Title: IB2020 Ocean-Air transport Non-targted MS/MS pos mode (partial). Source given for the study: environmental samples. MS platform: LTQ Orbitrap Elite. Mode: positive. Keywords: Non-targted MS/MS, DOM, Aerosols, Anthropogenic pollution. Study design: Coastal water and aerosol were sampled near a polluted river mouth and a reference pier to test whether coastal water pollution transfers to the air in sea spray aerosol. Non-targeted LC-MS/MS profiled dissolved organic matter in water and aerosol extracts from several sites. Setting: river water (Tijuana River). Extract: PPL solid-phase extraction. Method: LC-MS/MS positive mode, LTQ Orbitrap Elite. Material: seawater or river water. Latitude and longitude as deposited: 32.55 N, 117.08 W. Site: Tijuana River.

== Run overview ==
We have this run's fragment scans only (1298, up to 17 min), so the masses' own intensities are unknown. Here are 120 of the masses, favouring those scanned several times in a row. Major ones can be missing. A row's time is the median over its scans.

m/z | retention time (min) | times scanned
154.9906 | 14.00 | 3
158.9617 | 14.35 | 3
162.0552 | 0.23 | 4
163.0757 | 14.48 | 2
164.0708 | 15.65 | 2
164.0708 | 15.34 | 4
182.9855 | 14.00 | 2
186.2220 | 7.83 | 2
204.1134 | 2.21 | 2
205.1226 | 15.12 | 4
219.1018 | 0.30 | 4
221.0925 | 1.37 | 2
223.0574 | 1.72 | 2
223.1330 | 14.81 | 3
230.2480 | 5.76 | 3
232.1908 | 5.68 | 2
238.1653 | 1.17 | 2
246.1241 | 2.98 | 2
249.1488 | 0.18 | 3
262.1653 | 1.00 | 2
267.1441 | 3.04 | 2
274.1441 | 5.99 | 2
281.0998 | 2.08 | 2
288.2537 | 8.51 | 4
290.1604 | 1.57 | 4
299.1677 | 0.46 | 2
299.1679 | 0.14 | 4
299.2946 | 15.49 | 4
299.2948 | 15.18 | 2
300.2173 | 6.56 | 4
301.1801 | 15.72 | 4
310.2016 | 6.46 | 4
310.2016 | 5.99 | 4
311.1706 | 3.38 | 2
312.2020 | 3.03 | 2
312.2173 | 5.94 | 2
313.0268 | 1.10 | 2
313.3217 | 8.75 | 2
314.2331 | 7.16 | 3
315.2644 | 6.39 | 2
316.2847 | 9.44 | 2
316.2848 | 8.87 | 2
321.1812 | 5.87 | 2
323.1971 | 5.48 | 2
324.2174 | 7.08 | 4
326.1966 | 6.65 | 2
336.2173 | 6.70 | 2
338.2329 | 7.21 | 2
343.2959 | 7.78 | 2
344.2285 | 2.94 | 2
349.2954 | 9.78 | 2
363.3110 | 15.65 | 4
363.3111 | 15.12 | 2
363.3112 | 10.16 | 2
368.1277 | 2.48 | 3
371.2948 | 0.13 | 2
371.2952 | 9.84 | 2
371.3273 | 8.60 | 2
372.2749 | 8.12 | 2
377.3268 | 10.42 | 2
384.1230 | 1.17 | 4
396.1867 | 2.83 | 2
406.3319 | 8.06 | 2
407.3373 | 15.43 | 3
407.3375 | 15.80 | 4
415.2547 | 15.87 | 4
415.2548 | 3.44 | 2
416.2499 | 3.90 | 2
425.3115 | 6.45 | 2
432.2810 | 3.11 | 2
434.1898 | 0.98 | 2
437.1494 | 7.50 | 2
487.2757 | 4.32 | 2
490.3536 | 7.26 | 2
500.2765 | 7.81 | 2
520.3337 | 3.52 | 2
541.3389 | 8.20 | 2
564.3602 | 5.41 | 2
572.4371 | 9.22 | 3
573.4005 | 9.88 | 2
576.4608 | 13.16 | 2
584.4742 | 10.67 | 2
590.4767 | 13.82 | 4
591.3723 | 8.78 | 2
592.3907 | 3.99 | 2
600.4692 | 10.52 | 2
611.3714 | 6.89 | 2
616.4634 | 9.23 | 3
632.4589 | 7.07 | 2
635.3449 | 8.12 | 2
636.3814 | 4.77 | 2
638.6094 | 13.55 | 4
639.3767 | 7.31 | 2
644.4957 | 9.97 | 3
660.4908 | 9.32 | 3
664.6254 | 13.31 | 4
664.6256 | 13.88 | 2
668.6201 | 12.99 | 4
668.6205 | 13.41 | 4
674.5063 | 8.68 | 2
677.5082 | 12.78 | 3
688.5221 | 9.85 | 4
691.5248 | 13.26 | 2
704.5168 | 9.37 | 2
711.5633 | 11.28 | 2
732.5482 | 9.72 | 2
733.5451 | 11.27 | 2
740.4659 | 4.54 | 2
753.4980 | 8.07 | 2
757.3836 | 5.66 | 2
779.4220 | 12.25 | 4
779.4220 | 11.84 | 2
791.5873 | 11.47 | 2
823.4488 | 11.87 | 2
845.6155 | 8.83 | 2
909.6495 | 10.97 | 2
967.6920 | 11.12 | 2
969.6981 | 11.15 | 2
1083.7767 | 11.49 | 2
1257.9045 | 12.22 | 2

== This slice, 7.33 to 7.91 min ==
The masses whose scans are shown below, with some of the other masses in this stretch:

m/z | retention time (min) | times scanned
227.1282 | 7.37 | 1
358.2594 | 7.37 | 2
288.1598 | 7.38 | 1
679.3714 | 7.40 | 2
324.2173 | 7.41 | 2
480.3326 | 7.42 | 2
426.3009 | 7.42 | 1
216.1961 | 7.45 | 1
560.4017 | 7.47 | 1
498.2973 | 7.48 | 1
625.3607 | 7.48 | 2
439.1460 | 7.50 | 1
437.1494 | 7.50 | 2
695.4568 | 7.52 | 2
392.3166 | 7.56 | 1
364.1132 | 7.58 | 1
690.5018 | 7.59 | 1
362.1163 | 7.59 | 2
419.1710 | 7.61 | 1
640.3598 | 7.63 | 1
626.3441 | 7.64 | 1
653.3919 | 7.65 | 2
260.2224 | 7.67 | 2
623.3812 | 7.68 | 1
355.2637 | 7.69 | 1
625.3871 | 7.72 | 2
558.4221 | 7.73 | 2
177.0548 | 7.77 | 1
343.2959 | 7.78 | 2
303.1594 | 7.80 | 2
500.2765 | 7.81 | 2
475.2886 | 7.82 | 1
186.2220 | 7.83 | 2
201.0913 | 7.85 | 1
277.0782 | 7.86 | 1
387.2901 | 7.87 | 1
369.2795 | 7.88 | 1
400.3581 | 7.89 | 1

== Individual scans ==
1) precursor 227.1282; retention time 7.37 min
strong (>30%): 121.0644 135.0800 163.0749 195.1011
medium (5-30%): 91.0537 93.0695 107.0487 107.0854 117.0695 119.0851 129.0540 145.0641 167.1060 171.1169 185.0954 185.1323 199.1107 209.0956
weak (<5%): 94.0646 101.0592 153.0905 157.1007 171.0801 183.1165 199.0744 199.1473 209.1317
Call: Ion C12H19O4+, likely [M+H]+ of C12H18O4; structure open.
Chance of each structure for C12H18O4 [M+H]+: dimethyl deca-2,4-dienedioate, COC(=O)C=CC=CCCCCC(=O)OC: 0.12; COC(=O)C1=COC(OC)C2C(C)CCC12: 0.08; something else: 0.80
Peak assignments: 91.0537 = C7H7+; 93.0695 = C7H9+; 107.0487 = C7H7O+; 107.0854 = C8H11+; 117.0695 = C9H9+; 119.0851 = C9H11+; 121.0644 = C8H9O+; 129.0540 = C6H9O3+ (C6H10O lost); 135.0800 = C9H11O+ (C3H8O3 lost); 145.0641 = C10H9O+; 163.0749 = C10H11O2+; 167.1060 = C10H15O2+ (C2H4O2 lost); 195.1011 = C11H15O3+ (CH4O lost)

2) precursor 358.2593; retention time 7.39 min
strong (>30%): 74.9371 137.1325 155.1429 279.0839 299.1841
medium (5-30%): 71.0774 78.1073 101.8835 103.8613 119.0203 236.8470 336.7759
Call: Best ion formula, uncertain: C19H36NO5+.
Peak assignments: 137.1325 = C10H17+; 155.1429 = C10H19O+; 299.1841 = C16H27O5+ (C3H9N lost)

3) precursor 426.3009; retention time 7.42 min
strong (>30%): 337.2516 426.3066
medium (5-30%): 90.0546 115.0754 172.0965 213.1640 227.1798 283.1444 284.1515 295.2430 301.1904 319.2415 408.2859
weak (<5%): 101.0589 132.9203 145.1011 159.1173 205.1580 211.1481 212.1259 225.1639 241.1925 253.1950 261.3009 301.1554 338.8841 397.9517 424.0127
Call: Tentative formulas, best first: C27H40NO3+, score 0.69. The first would be C27H39NO3 as [M+H]+. Under C27H40NO3+: assigned product ions: 337.2516 C24H33O+, 319.2415 C24H31+, 253.1950 C19H25+, 225.1639 C17H21+, 213.1640 C16H21+, 211.1481 C16H19+, 205.1580 C14H21O+, 172.0965 C8H14NO3+, 145.1011 C11H13+, 115.0754 C6H11O2+, 101.0589 C5H9O2+, 90.0546 C3H8NO2+.

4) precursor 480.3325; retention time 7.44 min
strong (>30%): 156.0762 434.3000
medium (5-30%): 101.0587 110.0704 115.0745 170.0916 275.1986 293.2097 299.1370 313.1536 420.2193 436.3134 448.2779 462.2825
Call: The ion is C27H46NO6+. This scan alone may not settle the call.

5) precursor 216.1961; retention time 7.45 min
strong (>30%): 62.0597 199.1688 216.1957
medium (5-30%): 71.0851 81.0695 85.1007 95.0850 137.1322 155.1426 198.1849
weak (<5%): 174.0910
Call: [M+H]+ of C12H25NO2; best candidate, uncertain: NAE 10:0, CCCCCCCCCC(=O)NCCO. Class: Organonitrogen compounds.
Chance of each structure for C12H25NO2 [M+H]+: NAE 10:0, CCCCCCCCCC(=O)NCCO: 0.66; 1-(2-hydroxyethylamino)dec-1-en-2-ol, CCCCCCCCC(O)=CNCCO: 0.03; something else: 0.31
Peak assignments: 62.0597 = C2H8NO+; 71.0851 = C5H11+; 81.0695 = C6H9+; 85.1007 = C6H13+; 95.0850 = C7H11+; 137.1322 = C10H17+; 155.1426 = C10H19O+ (C2H7NO lost); 198.1849 = C12H24NO+ (H2O lost); 199.1688 = C12H23O2+ (NH3 lost); 216.1957 = precursor

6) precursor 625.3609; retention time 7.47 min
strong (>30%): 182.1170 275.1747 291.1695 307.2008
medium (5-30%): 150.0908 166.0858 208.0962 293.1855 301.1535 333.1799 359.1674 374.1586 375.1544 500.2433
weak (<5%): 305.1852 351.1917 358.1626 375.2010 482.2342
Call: Best ion formula, uncertain: C34H49N4O7+.
Peak assignments: 150.0908 = C9H12NO+; 166.0858 = C9H12NO2+; 182.1170 = C10H16NO2+; 208.0962 = C11H14NO3+; 275.1747 = C16H23N2O2+; 291.1695 = C16H23N2O3+; 293.1855 = C16H25N2O3+; 301.1535 = C17H21N2O3+; 307.2008 = C17H27N2O3+; 333.1799 = C18H25N2O4+; 374.1586 = C20H24NO6+; 375.1544 = C19H23N2O6+

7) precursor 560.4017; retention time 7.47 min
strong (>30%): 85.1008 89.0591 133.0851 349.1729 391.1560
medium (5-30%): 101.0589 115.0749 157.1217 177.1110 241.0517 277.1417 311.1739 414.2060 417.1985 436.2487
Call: Ion C26H58NO11+, likely [M+NH4]+ of C26H54O11; structure open. This scan alone may not settle the call.
Chance of each structure for C26H54O11 [M+NH4]+: CCCCCCOCCOCCOCCOCCOCCOCCOCCOCCOCCOCCO: 0.47; something else: 0.53
Peak assignments: 85.1008 = C6H13+; 89.0591 = C4H9O2+; 101.0589 = C5H9O2+; 115.0749 = C6H11O2+; 133.0851 = C6H13O3+; 157.1217 = C9H17O2+; 177.1110 = C8H17O4+; 277.1417 = C16H21O4+

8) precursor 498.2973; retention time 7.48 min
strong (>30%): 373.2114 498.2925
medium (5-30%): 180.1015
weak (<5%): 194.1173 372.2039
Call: Best ion formula, uncertain: C28H40N3O5+.
Peak assignments: 180.1015 = C10H14NO2+; 194.1173 = C11H16NO2+; 373.2114 = C21H29N2O4+; 498.2925 = precursor

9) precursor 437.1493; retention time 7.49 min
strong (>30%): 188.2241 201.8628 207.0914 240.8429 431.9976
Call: [M+H]+ of C22H21ClN6O2; probably Losartan carboxylic acid, CCCCc1nc(Cl)c(C(=O)O)n1Cc1ccc(-c2ccccc2-c2nn[nH]n2)cc1 or a near isomer.

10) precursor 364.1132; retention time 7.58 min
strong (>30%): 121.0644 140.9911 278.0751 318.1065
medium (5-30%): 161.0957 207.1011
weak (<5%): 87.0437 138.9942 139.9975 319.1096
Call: Best ion formula, uncertain: C19H21ClNO4+. The selected precursor is its M+2 isotope peak.

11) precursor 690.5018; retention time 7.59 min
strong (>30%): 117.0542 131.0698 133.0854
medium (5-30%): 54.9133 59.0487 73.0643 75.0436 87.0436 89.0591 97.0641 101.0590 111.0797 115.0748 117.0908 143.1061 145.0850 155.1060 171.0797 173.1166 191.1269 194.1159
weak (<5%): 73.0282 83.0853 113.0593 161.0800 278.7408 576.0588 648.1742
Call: Ion C33H72NO13+, likely [M+NH4]+ of C33H68O13; structure open. This scan alone may not settle the call.
Peak assignments: 59.0487 = C3H7O+; 73.0282 = C3H5O2+; 73.0643 = C4H9O+; 75.0436 = C3H7O2+; 83.0853 = C6H11+; 87.0436 = C4H7O2+; 89.0591 = C4H9O2+; 97.0641 = C6H9O+; 101.0590 = C5H9O2+; 111.0797 = C7H11O+; 113.0593 = C6H9O2+; 115.0748 = C6H11O2+; 117.0542 = C5H9O3+; 117.0908 = C6H13O2+; 131.0698 = C6H11O3+; 133.0854 = C6H13O3+; 143.1061 = C8H15O2+; 145.0850 = C7H13O3+; 155.1060 = C9H15O2+; 161.0800 = C7H13O4+; 171.0797 = C12H11O+; 173.1166 = C9H17O3+; 191.1269 = C9H19O4+

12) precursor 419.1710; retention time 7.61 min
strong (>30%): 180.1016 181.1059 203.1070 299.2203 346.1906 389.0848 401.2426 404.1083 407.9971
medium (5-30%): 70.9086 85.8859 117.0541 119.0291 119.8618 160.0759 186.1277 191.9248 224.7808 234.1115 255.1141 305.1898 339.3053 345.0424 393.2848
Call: Best ion formula, uncertain: C22H27O8+. This scan alone may not settle the call.

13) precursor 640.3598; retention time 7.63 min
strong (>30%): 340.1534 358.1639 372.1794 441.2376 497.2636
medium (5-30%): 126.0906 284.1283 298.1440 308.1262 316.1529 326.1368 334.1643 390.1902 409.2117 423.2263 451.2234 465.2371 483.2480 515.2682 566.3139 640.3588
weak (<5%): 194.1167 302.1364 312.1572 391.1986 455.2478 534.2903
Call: Best ion formula, uncertain: C35H50N3O8+.
Peak assignments: 126.0906 = C7H12NO+; 308.1262 = C19H18NO3+; 316.1529 = C18H22NO4+; 326.1368 = C19H20NO4+; 334.1643 = C18H24NO5+; 340.1534 = C20H22NO4+; 358.1639 = C20H24NO5+; 372.1794 = C21H26NO5+; 390.1902 = C21H28NO6+; 409.2117 = C24H29N2O4+; 423.2263 = C25H31N2O4+; 441.2376 = C25H33N2O5+; 465.2371 = C27H33N2O5+; 483.2480 = C27H35N2O6+; 497.2636 = C28H37N2O6+; 640.3588 = precursor

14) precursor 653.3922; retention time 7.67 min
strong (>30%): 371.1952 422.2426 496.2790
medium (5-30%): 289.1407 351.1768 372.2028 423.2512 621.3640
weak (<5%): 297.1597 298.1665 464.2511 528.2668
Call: Best ion formula, uncertain: C36H53N4O7+.
Peak assignments: 371.1952 = C21H27N2O4+; 422.2426 = C25H32N3O3+; 423.2512 = C27H35O4+; 496.2790 = C28H38N3O5+; 621.3640 = C35H49N4O6+ (CH4O lost)

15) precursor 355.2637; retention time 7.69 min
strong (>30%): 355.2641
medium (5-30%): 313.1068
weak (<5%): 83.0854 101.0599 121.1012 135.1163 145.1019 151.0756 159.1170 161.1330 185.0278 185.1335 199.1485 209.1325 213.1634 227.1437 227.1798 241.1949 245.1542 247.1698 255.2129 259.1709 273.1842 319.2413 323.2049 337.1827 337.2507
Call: Best ion formula, uncertain: C24H35O2+. This scan alone may not settle the call.

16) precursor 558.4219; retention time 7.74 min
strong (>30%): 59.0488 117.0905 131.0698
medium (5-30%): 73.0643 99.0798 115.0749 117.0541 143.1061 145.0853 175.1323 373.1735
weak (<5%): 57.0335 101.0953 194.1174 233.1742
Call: Likely PPG (9), CC(O)COC(C)COC(C)COC(C)COC(C)COC(C)COC(C)COC(C)COC(C)CO (C27H56O10, [M+NH4]+). Class: Organooxygen compounds.
Chance of each structure for C27H56O10 [M+NH4]+: PPG (9), CC(O)COC(C)COC(C)COC(C)COC(C)COC(C)COC(C)COC(C)COC(C)CO: 0.88; something else: 0.12
Peak assignments: 59.0488 = C3H7O+; 73.0643 = C4H9O+; 99.0798 = C6H11O+; 101.0953 = C6H13O+; 115.0749 = C6H11O2+; 117.0541 = C5H9O3+; 117.0905 = C6H13O2+; 131.0698 = C6H11O3+; 143.1061 = C8H15O2+; 145.0853 = C7H13O3+; 175.1323 = C9H19O3+; 233.1742 = C12H25O4+

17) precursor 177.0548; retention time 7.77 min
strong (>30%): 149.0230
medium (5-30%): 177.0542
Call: Best ion formula, uncertain: C10H9O3+.
Peak assignments: 149.0230 = C8H5O3+ (C2H4 lost); 177.0542 = precursor

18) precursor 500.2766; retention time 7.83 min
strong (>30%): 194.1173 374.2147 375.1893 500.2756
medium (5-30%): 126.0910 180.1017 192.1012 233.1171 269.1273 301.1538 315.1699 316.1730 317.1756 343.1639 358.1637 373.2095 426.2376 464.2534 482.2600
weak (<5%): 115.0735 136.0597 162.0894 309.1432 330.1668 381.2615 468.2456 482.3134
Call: Best ion formula, uncertain: C27H38N3O6+.
Peak assignments: 126.0910 = C7H12NO+; 136.0597 = C4H10NO4+; 180.1017 = C10H14NO2+; 192.1012 = C11H14NO2+; 194.1173 = C11H16NO2+; 233.1171 = C14H17O3+; 269.1273 = C16H17N2O2+; 301.1538 = C17H21N2O3+; 309.1432 = C15H21N2O5+; 315.1699 = C18H23N2O3+; 317.1756 = C22H23NO+•; 343.1639 = C19H23N2O4+; 358.1637 = C20H24NO5+; 375.1893 = C20H27N2O5+; 426.2376 = C24H32N3O4+ (C3H6O2 lost); 464.2534 = C27H34N3O4+ (2 H2O lost); 500.2756 = precursor

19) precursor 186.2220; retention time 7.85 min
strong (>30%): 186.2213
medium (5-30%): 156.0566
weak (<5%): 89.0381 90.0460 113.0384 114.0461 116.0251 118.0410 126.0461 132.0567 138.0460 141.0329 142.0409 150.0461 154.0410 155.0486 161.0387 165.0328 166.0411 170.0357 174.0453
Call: Unknown.

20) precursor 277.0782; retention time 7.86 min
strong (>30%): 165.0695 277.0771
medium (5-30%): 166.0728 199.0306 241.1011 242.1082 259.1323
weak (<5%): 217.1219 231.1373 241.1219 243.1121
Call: [M+H-H2O]+ of C19H15ClO; best candidate, uncertain: (2-Chlorophenyl)diphenylmethanol, OC(c1ccccc1)(c1ccccc1)c1ccccc1Cl. Class: Triphenyl compounds.
Chance of each structure: (2-Chlorophenyl)diphenylmethanol, OC(c1ccccc1)(c1ccccc1)c1ccccc1Cl as [M+H-H2O]+: 0.67; (4-chlorophenyl)-diphenylmethanol, OC(c1ccccc1)(c1ccccc1)c1ccc(Cl)cc1 as [M+H-H2O]+: 0.07; 9-(2-chlorophenyl)-9H-fluorene, Clc1ccccc1C1c2ccccc2-c2ccccc21 as [M+H]+: 0.07; something else: 0.19
Peak assignments: 165.0695 = C13H9+; 199.0306 = C13H8Cl+ (C6H6 lost); 241.1011 = C19H13+ (HCl lost); 242.1082 = C19H14+•; 277.0771 = precursor

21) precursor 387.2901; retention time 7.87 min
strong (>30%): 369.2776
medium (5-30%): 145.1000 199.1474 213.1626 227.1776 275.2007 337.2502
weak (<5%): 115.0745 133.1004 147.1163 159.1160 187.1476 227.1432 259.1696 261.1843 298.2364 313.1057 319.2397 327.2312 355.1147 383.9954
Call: [M+H-2H2O]+ of C25H42O5; probably Cholic Acid, Methyl Ester, COC(=O)CCC(C)C1CCC2C3C(O)CC4CC(O)CCC4(C)C3CC(O)C12C or a near isomer. Class: Steroids and steroid derivatives.
Chance of each structure for C25H42O5 [M+H-2H2O]+: Cholic Acid, Methyl Ester, COC(=O)CCC(C)C1CCC2C3C(O)CC4CC(O)CCC4(C)C3CC(O)C12C: 0.35; something else: 0.65
Peak assignments: 115.0745 = C6H11O2+; 145.1000 = C11H13+; 147.1163 = C11H15+; 199.1474 = C15H19+; 213.1626 = C16H21+; 261.1843 = C17H25O2+; 369.2776 = C25H37O2+ (H2O lost)

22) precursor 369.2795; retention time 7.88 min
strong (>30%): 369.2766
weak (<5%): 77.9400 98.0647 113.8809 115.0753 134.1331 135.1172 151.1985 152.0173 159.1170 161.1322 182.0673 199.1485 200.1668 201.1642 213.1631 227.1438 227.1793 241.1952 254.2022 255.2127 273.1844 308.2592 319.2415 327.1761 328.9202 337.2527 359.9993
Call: Best ion formula, uncertain: C25H37O2+.

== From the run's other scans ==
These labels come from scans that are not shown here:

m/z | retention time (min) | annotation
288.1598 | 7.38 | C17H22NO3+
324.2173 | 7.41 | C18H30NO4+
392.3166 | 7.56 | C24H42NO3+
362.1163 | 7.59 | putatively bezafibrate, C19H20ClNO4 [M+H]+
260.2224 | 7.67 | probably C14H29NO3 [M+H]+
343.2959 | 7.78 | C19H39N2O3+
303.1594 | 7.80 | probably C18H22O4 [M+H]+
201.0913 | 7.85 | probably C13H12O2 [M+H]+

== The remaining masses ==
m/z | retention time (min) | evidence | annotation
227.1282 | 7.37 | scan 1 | probably C12H18O4 [M+H]+
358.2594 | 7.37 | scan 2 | tentatively C19H36NO5+
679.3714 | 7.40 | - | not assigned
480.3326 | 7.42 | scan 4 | probably C27H46NO6+
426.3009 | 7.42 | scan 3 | not assigned
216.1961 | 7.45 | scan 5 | tentatively NAE 10:0, C12H25NO2 [M+H]+
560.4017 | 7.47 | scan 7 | probably C26H54O11 [M+NH4]+
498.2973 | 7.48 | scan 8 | tentatively C28H40N3O5+
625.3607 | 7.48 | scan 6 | tentatively C34H49N4O7+
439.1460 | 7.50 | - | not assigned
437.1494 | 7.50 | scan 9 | likely Losartan carboxylic acid or an isomer, C22H21ClN6O2 [M+H]+
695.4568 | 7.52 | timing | probably [M+Na]+ of the molecule that gives 690.5018 (C33H68O13)
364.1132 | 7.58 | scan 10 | perhaps an isotope peak of C19H21ClNO4+
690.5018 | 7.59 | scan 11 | probably C33H68O13 [M+NH4]+
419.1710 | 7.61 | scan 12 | tentatively C22H27O8+
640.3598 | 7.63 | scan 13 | tentatively C35H50N3O8+
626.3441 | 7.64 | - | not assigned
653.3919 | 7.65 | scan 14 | tentatively C36H53N4O7+
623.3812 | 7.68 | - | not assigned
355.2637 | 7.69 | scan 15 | tentatively C24H35O2+
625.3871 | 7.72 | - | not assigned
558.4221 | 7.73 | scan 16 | likely PPG (9), C27H56O10 [M+NH4]+, usually a lab contaminant
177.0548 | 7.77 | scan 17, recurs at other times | tentatively C10H9O3+ (perhaps background, or a peak's tail)
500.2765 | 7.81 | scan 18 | tentatively C27H38N3O6+
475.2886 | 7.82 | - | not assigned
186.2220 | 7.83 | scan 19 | not assigned
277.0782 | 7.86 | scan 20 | tentatively (2-Chlorophenyl)diphenylmethanol, C19H15ClO [M+H-H2O]+
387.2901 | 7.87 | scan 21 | likely Cholic Acid, Methyl Ester or an isomer, C25H42O5 [M+H-2H2O]+
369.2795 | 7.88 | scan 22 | tentatively C25H37O2+
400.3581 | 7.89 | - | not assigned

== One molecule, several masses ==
- At 7.59 min, 2 masses probably come from one molecule, C33H68O13: 690.5018 [M+NH4]+ and 695.4568 [M+Na]+.